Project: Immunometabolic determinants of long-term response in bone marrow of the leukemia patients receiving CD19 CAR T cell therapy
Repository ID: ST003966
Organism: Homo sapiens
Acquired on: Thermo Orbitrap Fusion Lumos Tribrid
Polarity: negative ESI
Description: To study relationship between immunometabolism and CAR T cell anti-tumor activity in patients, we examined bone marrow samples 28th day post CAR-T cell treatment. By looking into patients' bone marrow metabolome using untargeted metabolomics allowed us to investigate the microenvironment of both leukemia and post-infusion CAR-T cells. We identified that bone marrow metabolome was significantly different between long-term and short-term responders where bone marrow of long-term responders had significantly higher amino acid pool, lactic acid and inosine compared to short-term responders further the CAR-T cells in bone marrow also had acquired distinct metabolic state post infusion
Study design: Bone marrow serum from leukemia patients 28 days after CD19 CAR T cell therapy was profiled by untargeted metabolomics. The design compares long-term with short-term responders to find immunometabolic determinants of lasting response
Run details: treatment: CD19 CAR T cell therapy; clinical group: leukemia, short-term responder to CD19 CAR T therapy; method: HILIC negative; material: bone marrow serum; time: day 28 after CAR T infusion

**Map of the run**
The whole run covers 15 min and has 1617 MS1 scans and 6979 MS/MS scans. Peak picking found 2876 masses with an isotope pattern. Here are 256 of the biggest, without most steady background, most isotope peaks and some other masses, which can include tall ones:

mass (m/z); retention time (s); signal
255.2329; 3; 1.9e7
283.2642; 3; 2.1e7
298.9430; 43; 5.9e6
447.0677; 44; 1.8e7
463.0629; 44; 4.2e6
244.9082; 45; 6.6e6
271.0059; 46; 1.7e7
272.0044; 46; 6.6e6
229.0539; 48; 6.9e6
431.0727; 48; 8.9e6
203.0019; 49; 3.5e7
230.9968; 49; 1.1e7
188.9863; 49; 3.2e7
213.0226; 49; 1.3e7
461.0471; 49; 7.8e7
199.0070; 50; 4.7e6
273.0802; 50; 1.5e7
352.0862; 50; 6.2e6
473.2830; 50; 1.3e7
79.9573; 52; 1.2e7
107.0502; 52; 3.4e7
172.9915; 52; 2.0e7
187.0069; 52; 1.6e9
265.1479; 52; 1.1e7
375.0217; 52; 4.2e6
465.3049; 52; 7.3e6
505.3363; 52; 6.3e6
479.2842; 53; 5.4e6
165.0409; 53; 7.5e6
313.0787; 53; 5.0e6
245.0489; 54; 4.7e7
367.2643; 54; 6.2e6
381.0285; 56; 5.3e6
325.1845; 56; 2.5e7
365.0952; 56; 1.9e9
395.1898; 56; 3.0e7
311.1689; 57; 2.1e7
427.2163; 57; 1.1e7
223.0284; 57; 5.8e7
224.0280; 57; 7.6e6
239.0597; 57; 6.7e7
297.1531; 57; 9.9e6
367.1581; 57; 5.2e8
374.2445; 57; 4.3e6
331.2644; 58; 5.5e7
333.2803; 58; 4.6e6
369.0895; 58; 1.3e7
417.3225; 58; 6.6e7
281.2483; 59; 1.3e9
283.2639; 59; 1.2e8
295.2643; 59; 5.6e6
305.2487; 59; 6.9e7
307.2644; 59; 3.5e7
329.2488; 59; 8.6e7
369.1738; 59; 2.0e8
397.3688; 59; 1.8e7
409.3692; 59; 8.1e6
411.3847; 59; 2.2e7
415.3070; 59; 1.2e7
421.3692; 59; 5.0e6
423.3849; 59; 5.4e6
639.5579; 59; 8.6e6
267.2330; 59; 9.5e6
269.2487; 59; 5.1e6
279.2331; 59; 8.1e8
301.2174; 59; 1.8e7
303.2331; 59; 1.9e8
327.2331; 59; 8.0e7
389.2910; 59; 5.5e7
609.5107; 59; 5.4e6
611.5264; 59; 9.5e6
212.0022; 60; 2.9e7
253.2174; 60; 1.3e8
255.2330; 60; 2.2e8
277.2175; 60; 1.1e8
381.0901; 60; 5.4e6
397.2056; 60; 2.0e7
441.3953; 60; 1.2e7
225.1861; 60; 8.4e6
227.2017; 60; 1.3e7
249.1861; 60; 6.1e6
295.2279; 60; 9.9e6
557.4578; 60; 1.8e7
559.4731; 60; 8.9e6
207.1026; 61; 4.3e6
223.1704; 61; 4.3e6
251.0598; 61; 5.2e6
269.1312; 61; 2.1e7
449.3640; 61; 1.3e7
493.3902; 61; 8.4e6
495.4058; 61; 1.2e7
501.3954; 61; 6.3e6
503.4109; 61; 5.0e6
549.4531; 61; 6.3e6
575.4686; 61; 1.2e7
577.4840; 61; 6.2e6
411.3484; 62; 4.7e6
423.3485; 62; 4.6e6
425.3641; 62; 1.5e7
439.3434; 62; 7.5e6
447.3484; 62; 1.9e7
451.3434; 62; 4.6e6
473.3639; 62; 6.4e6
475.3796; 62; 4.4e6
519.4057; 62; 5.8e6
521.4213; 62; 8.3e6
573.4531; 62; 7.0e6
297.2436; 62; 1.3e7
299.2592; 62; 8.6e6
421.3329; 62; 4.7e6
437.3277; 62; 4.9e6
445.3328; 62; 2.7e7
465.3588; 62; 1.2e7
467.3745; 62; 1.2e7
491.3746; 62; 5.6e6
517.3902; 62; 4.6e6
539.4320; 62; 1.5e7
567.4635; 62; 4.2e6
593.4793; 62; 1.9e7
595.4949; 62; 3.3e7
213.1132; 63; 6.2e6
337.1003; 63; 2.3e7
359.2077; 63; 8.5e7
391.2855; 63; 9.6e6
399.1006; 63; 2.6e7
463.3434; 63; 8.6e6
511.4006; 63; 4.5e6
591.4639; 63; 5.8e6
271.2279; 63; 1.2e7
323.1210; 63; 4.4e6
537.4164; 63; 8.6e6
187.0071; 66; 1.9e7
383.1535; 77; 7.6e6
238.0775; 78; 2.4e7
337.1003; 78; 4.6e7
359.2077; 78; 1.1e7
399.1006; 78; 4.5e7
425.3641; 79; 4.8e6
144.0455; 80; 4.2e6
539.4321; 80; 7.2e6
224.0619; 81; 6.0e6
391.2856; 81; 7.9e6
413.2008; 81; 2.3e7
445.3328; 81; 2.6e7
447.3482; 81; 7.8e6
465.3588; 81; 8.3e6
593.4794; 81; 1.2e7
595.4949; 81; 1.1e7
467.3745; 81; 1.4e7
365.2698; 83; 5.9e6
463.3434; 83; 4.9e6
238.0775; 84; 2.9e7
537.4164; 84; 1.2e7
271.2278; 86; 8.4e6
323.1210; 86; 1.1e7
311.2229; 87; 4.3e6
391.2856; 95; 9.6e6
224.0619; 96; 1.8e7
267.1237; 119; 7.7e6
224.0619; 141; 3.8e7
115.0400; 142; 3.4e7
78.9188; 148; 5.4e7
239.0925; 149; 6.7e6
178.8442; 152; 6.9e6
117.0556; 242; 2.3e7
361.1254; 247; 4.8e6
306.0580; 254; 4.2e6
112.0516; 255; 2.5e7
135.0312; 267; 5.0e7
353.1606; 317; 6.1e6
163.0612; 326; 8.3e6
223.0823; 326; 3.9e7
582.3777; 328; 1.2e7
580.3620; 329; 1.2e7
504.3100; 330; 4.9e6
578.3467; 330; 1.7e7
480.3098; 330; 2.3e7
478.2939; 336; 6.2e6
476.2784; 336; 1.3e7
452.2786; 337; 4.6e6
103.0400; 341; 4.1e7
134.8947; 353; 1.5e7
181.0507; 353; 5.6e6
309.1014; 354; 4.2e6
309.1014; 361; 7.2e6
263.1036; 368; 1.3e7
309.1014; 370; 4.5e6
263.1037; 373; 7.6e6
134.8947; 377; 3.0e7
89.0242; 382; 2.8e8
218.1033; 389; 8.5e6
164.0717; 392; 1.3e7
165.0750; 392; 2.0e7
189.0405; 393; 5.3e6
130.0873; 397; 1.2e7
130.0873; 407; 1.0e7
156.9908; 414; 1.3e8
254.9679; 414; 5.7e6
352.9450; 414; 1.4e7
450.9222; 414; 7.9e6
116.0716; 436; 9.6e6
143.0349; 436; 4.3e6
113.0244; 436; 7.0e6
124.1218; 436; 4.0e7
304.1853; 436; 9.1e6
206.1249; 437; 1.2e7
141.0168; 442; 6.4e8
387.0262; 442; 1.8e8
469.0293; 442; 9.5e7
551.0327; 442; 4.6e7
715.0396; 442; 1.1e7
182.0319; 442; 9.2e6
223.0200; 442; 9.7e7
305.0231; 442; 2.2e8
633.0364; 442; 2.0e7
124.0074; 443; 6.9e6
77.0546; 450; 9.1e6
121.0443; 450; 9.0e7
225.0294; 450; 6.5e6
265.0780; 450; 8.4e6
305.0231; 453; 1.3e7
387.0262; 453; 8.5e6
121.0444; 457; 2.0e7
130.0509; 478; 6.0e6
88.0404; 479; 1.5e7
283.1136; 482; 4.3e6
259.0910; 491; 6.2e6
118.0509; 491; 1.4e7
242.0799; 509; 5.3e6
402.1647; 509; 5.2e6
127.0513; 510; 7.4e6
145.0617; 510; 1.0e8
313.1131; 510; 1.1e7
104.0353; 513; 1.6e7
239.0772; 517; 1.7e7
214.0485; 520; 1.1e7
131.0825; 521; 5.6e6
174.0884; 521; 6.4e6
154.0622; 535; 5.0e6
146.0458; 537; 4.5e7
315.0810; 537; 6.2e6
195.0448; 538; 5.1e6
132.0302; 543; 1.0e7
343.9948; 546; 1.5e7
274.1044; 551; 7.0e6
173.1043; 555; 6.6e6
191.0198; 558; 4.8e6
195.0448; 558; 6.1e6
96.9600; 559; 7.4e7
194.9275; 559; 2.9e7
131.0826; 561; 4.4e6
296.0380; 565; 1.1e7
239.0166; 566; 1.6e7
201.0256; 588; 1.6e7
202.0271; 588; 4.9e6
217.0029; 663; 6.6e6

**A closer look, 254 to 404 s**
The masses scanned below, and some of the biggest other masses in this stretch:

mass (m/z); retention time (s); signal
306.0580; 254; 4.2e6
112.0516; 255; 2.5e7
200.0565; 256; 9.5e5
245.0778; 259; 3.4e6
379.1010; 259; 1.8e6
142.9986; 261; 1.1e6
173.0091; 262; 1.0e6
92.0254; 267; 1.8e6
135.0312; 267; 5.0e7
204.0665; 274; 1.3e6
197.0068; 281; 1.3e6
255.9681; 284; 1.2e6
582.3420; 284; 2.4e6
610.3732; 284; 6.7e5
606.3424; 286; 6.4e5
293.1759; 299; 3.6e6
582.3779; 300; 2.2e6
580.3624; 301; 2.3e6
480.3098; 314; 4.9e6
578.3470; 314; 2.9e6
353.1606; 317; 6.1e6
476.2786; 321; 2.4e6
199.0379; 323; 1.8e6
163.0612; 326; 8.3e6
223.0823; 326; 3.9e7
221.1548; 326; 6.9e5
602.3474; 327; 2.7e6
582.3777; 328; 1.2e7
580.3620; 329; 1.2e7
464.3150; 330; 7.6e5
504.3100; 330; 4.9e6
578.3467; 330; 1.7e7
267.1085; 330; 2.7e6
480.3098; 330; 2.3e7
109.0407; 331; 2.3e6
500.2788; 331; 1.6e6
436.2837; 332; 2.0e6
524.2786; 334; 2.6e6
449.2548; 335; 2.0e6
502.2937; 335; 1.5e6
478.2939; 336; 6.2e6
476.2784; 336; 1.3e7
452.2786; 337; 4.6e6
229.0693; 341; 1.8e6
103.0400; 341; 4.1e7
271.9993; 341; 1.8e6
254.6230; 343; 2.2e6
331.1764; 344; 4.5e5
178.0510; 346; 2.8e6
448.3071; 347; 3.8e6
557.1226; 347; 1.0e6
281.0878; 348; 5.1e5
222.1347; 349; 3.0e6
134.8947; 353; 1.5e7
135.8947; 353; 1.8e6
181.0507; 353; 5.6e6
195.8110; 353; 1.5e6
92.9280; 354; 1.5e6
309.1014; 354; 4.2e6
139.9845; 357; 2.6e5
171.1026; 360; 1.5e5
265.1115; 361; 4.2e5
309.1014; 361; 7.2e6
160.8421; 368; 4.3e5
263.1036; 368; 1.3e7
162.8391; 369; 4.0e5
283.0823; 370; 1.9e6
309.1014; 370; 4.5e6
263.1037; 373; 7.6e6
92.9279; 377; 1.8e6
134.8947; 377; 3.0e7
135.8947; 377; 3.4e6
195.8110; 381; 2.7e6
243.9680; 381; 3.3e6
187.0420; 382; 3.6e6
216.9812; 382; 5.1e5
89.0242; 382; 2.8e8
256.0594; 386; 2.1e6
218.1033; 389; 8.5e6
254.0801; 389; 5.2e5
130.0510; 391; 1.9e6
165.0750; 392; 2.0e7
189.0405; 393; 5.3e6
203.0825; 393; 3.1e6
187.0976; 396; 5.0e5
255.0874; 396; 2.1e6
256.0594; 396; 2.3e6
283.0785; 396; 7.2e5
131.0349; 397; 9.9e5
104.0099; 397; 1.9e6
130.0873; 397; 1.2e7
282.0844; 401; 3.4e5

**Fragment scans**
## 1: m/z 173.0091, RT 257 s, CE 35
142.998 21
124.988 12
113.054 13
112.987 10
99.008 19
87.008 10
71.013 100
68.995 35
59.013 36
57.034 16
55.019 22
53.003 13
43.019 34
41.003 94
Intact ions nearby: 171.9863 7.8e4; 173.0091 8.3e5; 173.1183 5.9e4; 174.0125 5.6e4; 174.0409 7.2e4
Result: Ion formula C6H5O6-; adduct and structure open.
Peak assignments:
41.003 C2HO-
43.019 C2H3O-
53.003 C3HO-
55.019 C3H3O-
57.034 C3H5O-
59.013 C2H3O2-
71.013 C3H3O2-
87.008 C3H3O3-
99.008 C4H3O3-
112.987 C4HO4-
142.998 C5H3O5-

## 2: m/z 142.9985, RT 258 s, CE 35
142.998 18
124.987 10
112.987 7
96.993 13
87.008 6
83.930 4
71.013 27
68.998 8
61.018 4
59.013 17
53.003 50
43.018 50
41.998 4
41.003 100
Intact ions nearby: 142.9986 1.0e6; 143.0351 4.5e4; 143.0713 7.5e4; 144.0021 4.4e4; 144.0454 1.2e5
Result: Appears at about the same time as scan 1, whose fragments include this mass, so it may be a piece broken off in the ion source. Going by this scan only: Ion formula C5H3O5-; adduct and structure open.
Peak assignments:
41.003 C2HO-
43.018 C2H3O-
53.003 C3HO-
59.013 C2H3O2-
68.998 C3HO2-
71.013 C3H3O2-
87.008 C3H3O3-
96.993 C4HO3-
112.987 C4HO4-
142.998 precursor

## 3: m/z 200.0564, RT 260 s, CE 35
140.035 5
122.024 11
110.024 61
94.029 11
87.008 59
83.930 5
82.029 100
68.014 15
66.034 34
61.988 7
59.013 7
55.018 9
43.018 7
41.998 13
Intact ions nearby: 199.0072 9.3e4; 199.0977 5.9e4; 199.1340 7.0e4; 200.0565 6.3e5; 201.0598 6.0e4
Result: C8H10NO5-; most likely C8H11NO5 as [M-H]-. No structure assigned.
Structure candidates for C8H11NO5 [M-H]-, most likely first:
2-(hydroxymethyl)-5-(1,2-oxazol-5-yl)oxolane-3,4-diol, OCC1OC(c2ccno2)C(O)C1O: 0.26
N#CC=CC1(O)OCC(O)C(O)C1O: 0.07
something else: 0.67
Peak assignments:
41.998 CNO-
43.018 C2H3O-
55.018 C3H3O-
59.013 C2H3O2-
66.034 C4H4N-
68.014 C3H2NO-
82.029 C4H4NO-
87.008 C3H3O3-
94.029 C5H4NO-
110.024 C5H4NO2-
122.024 C6H4NO2-
140.035 C6H6NO3-

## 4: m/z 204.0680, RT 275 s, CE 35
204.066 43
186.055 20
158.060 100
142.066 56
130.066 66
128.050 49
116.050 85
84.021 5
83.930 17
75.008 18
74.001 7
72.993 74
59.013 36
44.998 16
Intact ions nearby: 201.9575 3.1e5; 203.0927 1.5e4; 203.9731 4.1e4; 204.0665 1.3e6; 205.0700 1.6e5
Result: Ion formula C11H10NO3-; adduct and structure open. Likely class: Indoles and derivatives.
Peak assignments:
44.998 CHO2-
59.013 C2H3O2-
72.993 C2HO3-
75.008 C2H3O3-
116.050 C8H6N-
128.050 C9H6N-
130.066 C9H8N-
142.066 C10H8N-
158.060 C10H8NO-
186.055 C11H8NO2-
204.066 precursor

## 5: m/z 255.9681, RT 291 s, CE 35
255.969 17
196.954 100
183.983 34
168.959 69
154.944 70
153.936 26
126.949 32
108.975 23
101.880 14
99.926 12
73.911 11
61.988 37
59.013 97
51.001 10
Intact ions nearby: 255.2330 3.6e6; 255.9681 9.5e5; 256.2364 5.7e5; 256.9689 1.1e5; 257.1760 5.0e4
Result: Reads as inorganic or metal-containing ion. The spectrum may be mixed.

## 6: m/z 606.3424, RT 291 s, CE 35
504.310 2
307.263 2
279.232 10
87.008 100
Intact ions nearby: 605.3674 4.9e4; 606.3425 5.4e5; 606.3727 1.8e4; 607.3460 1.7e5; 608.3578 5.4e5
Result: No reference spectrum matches. Formula candidates: C36H48NO7-, score 0.09. Fragments with one fitting formula: 87.008 C3H3O3-.

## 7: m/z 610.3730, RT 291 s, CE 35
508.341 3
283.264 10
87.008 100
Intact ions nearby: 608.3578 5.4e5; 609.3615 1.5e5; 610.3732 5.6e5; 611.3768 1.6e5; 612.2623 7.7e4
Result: A weak lead: PC 20:0, C28H56NO8P, [M+HCOO]-.
Peak assignments:
87.008 C3H3O3-
283.264 C18H35O2-

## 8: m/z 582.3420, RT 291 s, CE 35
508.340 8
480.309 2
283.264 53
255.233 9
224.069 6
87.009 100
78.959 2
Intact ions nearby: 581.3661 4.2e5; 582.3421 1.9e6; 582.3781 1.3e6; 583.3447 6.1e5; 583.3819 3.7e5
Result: Probably PC 18:0, C26H52NO8P, as [M+HCOO]-.
Peak assignments:
87.009 C3H3O3-
224.069 C7H15NO5P-
255.233 C16H31O2-
283.264 C18H35O2-

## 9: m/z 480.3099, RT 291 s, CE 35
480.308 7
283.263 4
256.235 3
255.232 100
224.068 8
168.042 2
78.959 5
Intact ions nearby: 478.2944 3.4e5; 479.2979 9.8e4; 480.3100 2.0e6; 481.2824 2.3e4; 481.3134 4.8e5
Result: C23H47NO7P-; most likely C23H48NO7P as [M-H]-. No structure assigned.
Peak assignments:
78.959 O3P-
224.068 C7H15NO5P-
255.232 C16H31O2-
480.308 precursor

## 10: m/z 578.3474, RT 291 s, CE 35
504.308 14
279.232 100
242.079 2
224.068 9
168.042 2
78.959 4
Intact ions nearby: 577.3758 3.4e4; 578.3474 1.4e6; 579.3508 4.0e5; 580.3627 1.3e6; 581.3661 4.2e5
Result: Probably LPC 18:2, C26H50NO7P, as [M+CH3COO]-.
Peak assignments:
224.068 C7H15NO5P-
279.232 C18H31O2-
504.308 C25H47NO7P-

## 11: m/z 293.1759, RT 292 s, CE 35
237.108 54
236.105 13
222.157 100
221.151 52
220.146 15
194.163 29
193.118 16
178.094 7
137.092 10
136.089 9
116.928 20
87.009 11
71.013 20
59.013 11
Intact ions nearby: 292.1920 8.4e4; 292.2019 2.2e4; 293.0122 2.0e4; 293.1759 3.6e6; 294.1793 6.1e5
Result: Ion formula probably C17H25O4-. Some main peaks are unassigned, so the spectrum may be mixed.

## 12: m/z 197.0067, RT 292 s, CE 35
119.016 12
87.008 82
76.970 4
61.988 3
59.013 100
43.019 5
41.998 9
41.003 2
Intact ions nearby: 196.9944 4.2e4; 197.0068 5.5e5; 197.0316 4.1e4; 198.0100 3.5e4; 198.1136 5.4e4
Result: C6H6NaO6-; most likely C5H6O4 as [M-H+HCOONa]-. No structure assigned. This ion alone may not settle the call.
Peak assignments:
43.019 C2H3O-
59.013 C2H3O2-
87.008 C3H3O3-

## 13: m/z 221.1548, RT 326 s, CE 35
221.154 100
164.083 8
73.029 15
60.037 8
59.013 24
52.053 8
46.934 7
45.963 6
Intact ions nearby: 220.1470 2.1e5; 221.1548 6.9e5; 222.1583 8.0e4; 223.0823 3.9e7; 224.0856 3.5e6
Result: C14H21O2-; most likely C14H22O2 as [M-H]-. No structure assigned.
Peak assignments:
59.013 C2H3O2-
73.029 C3H5O2-
164.083 C10H12O2-•
221.154 precursor

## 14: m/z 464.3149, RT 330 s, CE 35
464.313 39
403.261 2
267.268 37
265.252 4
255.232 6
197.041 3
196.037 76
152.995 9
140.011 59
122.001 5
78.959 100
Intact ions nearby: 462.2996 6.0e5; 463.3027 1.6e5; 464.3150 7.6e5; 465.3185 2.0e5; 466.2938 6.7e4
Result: Ion formula C23H47NO6P-; adduct and structure open.
Peak assignments:
78.959 O3P-
122.001 C2H5NO3P-
140.011 C2H7NO4P-
152.995 C3H6O5P-
196.037 C5H11NO5P-
255.232 C16H31O2-
267.268 C18H35O-
464.313 precursor

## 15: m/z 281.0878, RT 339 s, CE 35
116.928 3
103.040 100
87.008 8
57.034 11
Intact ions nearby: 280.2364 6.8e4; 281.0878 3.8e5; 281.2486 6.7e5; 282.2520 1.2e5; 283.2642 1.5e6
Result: Ion formula C10H17O9-; adduct and structure open.
Peak assignments:
57.034 C3H5O-
87.008 C3H3O3-
103.040 C4H7O3-

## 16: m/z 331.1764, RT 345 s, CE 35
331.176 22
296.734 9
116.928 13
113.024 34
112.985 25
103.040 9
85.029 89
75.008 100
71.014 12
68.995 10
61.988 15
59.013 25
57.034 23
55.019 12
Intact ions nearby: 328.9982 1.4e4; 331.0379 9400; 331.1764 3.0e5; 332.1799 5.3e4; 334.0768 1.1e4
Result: Ion formula C16H27O7-; adduct and structure open.
Peak assignments:
55.019 C3H3O-
57.034 C3H5O-
59.013 C2H3O2-
71.014 C3H3O2-
75.008 C2H3O3-
85.029 C4H5O2-
103.040 C4H7O3-
113.024 C5H5O3-
331.176 precursor

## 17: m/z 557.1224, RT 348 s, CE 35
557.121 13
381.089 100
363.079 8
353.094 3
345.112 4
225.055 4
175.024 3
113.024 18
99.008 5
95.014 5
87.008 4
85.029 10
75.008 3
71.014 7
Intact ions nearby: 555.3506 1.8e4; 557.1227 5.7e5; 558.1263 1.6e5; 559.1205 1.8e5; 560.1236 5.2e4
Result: C28H26ClO10-; most likely C28H27ClO10 as [M-H]-. No structure assigned.
Peak assignments:
71.014 C3H3O2-
85.029 C4H5O2-
87.008 C3H3O3-
95.014 C5H3O2-
99.008 C4H3O3-
113.024 C5H5O3-
225.055 C14H9O3-
363.079 C22H16ClO3-
381.089 C22H18ClO4-
557.121 precursor

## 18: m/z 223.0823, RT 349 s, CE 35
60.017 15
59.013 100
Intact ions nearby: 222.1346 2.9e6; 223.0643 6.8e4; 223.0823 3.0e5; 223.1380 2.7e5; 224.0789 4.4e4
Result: Ion formula C8H15O7-; adduct and structure open.
Peak assignments:
59.013 C2H3O2-

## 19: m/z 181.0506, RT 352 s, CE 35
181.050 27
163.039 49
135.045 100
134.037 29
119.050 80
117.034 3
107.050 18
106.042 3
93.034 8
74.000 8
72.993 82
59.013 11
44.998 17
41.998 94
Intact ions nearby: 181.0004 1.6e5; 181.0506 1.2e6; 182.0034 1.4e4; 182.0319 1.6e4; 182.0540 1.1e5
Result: Ion formula C9H9O4-; adduct and structure open.
Peak assignments:
44.998 CHO2-
59.013 C2H3O2-
72.993 C2HO3-
93.034 C6H5O-
107.050 C7H7O-
119.050 C8H7O-
134.037 C8H6O2-•
135.045 C8H7O2-
163.039 C9H7O3-
181.050 precursor

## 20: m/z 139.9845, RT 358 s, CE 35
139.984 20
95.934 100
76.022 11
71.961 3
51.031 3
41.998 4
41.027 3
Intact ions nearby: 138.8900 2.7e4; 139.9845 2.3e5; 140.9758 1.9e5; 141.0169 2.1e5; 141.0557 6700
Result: C2H6NO2S2-; most likely C2H7NO2S2 as [M-H]-. No structure assigned.
Structure candidates for C2H7NO2S2 [M-H]-, most likely first:
Thiotaurine, NCCS(=O)(O)=S: 0.22
[hydroxysulfonothioyl(methyl)amino]methane, CN(C)S(=O)(O)=S: 0.06
something else: 0.72
Peak assignments:
41.998 CNO-
76.022 C2H6NS-
139.984 precursor

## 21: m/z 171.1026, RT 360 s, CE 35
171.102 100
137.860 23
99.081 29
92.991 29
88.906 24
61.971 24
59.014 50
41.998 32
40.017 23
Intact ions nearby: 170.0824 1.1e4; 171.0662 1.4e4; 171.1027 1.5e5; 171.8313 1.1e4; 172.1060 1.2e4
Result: Ion formula C9H15O3-; adduct and structure open.

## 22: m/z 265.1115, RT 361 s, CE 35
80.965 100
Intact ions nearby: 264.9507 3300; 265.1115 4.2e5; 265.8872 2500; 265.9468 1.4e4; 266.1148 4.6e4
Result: Ion formula C11H21O5S-; adduct and structure open.
Peak assignments:
80.965 HO3S-

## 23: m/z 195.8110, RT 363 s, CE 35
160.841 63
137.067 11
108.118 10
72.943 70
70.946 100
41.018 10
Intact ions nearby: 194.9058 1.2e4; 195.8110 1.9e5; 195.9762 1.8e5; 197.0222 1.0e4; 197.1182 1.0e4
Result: Reads as inorganic or metal-containing ion. The spectrum may be mixed.

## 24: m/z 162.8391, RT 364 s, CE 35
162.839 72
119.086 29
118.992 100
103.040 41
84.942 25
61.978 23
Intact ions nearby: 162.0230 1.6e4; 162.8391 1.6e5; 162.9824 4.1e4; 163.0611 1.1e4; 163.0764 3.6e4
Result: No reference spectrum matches. No formula scored well.

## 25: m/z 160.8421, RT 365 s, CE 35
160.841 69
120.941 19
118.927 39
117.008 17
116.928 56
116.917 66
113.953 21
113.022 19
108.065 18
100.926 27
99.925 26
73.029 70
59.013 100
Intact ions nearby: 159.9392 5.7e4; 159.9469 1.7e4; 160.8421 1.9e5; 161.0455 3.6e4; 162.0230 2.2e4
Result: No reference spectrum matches. No formula scored well.

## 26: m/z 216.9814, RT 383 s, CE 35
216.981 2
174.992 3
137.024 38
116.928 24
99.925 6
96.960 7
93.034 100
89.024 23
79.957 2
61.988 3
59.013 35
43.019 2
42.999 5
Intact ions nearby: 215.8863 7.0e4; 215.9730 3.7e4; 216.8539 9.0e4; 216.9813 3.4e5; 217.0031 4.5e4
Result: C7H5O6S-; most likely C7H6O6S as [M-H]-. No structure assigned. Likely class: Organic sulfuric acids and derivatives.
Peak assignments:
93.034 C6H5O-
96.960 HO4S-
137.024 C7H5O3-
216.981 precursor

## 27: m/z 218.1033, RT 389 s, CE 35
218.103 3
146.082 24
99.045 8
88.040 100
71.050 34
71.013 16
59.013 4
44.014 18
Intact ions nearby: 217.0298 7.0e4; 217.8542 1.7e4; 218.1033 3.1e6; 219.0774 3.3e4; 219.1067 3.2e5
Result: Putatively pantothenic acid (C9H17NO5, [M-H]-): C(O)C(C)(C)C(O)C(=O)NCCC(=O)O.
Peak assignments:
44.014 CH2NO-
59.013 C2H3O2- acetate or sugar cross-ring ion
71.013 C3H3O2-
71.050 C4H7O- from *C(C)(C)CO
88.040 C3H6NO2-
99.045 C5H7O2-
146.082 C6H12NO3- from *NC(=O)C(O)C(C)(C)CO
218.103 precursor

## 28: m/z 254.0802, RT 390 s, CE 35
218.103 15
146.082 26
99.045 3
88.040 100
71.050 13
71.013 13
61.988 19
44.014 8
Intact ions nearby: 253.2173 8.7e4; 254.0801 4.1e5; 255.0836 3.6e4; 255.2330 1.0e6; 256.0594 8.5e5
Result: Elutes with scan 27, and the two masses fit one molecule, C9H17NO5, as [M-H]- there and [M+Cl]- here. That would make the ion C9H17ClNO5-.
Peak assignments:
44.014 CH2NO-
71.013 C3H3O2-
71.050 C4H7O-
88.040 C3H6NO2-
146.082 C6H12NO3-
218.103 C9H16NO5-

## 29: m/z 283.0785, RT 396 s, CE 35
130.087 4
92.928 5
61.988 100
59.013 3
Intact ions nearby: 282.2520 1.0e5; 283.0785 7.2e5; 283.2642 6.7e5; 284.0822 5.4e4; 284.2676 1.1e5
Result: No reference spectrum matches. Formula candidates: C8H15N2O9-, score 0.91. The spectrum may be mixed.

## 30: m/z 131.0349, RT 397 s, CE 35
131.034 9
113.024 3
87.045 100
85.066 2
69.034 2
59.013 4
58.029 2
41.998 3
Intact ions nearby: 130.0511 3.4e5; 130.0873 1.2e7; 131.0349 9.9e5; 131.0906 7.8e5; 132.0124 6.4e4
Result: Ion formula C5H7O4-; adduct and structure open.
Peak assignments:
59.013 C2H3O2-
87.045 C4H7O2-
131.034 precursor

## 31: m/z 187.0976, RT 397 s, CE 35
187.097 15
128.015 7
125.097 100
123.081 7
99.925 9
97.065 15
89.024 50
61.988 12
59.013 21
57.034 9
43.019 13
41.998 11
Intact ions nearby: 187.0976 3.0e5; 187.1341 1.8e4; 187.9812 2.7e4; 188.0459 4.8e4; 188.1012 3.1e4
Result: Ion formula C9H15O4-; adduct and structure open.
Peak assignments:
43.019 C2H3O-
57.034 C3H5O-
59.013 C2H3O2-
89.024 C3H5O3-
97.065 C6H9O-
123.081 C8H11O-
125.097 C8H13O-
187.097 precursor

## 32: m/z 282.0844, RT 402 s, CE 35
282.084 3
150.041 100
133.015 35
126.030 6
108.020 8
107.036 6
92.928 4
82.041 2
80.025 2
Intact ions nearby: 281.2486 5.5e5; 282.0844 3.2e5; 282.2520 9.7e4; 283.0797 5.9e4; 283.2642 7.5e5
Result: Neutral formula C10H13N5O5 ([M-H]-); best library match Guanosine, SMILES c1nc2c(=O)[nH]c(N)nc2n1C1OC(CO)C(O)C1O.
Peak assignments:
82.041 C3H4N3-
107.036 C4H3N4-
108.020 C4H2N3O-
126.030 C4H4N3O2-
150.041 C5H4N5O- from *n1cnc2c(=O)[nH]c(N)nc21
282.084 precursor

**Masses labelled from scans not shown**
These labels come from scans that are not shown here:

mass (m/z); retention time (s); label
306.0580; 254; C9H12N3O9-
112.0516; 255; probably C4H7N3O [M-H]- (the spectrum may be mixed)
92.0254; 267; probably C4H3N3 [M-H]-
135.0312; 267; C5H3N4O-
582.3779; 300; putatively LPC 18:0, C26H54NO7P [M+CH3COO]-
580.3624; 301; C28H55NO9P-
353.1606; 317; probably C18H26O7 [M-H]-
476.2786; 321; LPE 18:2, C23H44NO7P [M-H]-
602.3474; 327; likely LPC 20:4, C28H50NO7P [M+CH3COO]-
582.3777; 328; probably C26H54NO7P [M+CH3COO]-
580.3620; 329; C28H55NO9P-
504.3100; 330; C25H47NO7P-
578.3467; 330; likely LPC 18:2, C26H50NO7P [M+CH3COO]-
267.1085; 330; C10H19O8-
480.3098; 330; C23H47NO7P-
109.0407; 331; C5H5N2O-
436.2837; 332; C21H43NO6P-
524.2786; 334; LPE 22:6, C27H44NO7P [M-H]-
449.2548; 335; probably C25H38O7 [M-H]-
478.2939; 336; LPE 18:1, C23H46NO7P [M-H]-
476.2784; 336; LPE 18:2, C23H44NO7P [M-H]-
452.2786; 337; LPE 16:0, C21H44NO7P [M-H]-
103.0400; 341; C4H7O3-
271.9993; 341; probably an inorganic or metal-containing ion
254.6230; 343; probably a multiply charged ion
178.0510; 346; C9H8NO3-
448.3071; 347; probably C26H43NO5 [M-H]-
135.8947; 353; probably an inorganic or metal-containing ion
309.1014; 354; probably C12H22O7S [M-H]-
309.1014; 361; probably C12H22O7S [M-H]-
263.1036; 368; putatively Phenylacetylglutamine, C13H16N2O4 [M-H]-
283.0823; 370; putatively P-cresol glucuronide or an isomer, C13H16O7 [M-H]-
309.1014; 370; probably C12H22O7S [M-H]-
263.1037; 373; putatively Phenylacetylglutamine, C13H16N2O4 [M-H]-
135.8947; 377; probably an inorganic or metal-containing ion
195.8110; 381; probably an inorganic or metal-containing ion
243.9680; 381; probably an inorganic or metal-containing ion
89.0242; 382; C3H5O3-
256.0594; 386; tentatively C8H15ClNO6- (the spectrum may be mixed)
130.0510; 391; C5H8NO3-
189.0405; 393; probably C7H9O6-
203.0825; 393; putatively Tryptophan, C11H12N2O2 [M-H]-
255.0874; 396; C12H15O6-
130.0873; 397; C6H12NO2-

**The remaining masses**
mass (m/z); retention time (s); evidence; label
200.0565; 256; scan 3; probably C8H11NO5 [M-H]-
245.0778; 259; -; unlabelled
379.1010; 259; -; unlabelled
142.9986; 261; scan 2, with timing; C5H3O5-, probably an in-source fragment of the molecule that gives 173.0091 (C6H5O6-)
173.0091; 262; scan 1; C6H5O6-
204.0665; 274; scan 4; C11H10NO3-
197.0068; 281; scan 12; probably C5H6O4 [M-H+HCOONa]-
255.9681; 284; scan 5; probably an inorganic or metal-containing ion
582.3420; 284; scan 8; likely PC 18:0, C26H52NO8P [M+HCOO]-
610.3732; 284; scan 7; tentatively PC 20:0, C28H56NO8P [M+HCOO]-
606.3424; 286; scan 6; unlabelled
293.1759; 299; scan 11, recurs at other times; tentatively C17H25O4- (the spectrum may be mixed) (perhaps background, or a peak's tail)
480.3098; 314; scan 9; probably C23H48NO7P [M-H]-
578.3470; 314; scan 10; likely LPC 18:2, C26H50NO7P [M+CH3COO]-
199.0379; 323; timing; probably [M+Cl]- of the molecule that gives 223.0823 (C6H12O5)
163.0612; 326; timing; probably [M-H]- of the molecule that gives 223.0823 (C6H12O5)
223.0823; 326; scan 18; C8H15O7-, which with 163.0612 and 199.0379 fits [M+CH3COO]- of C6H12O5
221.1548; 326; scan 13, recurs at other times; probably C14H22O2 [M-H]- (perhaps background, or a peak's tail)
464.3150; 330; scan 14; C23H47NO6P-
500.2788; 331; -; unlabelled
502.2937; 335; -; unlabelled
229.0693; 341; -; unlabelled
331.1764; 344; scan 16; C16H27O7-
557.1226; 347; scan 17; probably C28H27ClO10 [M-H]-
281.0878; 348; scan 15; C10H17O9-
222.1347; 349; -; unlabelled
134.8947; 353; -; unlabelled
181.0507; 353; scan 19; C9H9O4-
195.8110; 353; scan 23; probably an inorganic or metal-containing ion
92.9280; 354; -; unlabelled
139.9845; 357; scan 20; probably C2H7NO2S2 [M-H]-
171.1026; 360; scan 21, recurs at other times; probably C9H15O3- (perhaps background, or a peak's tail)
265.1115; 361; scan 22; C11H21O5S-
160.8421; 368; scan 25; unlabelled
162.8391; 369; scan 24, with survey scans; probably an isotope peak of 160.8421
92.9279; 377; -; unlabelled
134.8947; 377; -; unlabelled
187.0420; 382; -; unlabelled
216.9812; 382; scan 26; probably C7H6O6S [M-H]-
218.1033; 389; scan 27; putatively pantothenic acid, C9H17NO5 [M-H]-
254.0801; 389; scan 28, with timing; probably [M+Cl]- of the molecule that gives 218.1033 (putatively pantothenic acid)
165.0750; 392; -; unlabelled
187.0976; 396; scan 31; C9H15O4-
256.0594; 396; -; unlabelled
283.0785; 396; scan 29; unlabelled
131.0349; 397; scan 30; C5H7O4-
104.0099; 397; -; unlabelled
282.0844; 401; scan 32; putatively Guanosine, C10H13N5O5 [M-H]-

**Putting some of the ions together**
- At 326 s, 3 masses probably come from one molecule, C6H12O5: 223.0823 [M+CH3COO]-, 163.0612 [M-H]- and 199.0379 [M+Cl]-.
- At 389 s, 2 masses probably come from one molecule, putatively pantothenic acid (C9H17NO5): 218.1033 [M-H]- and 254.0801 [M+Cl]-.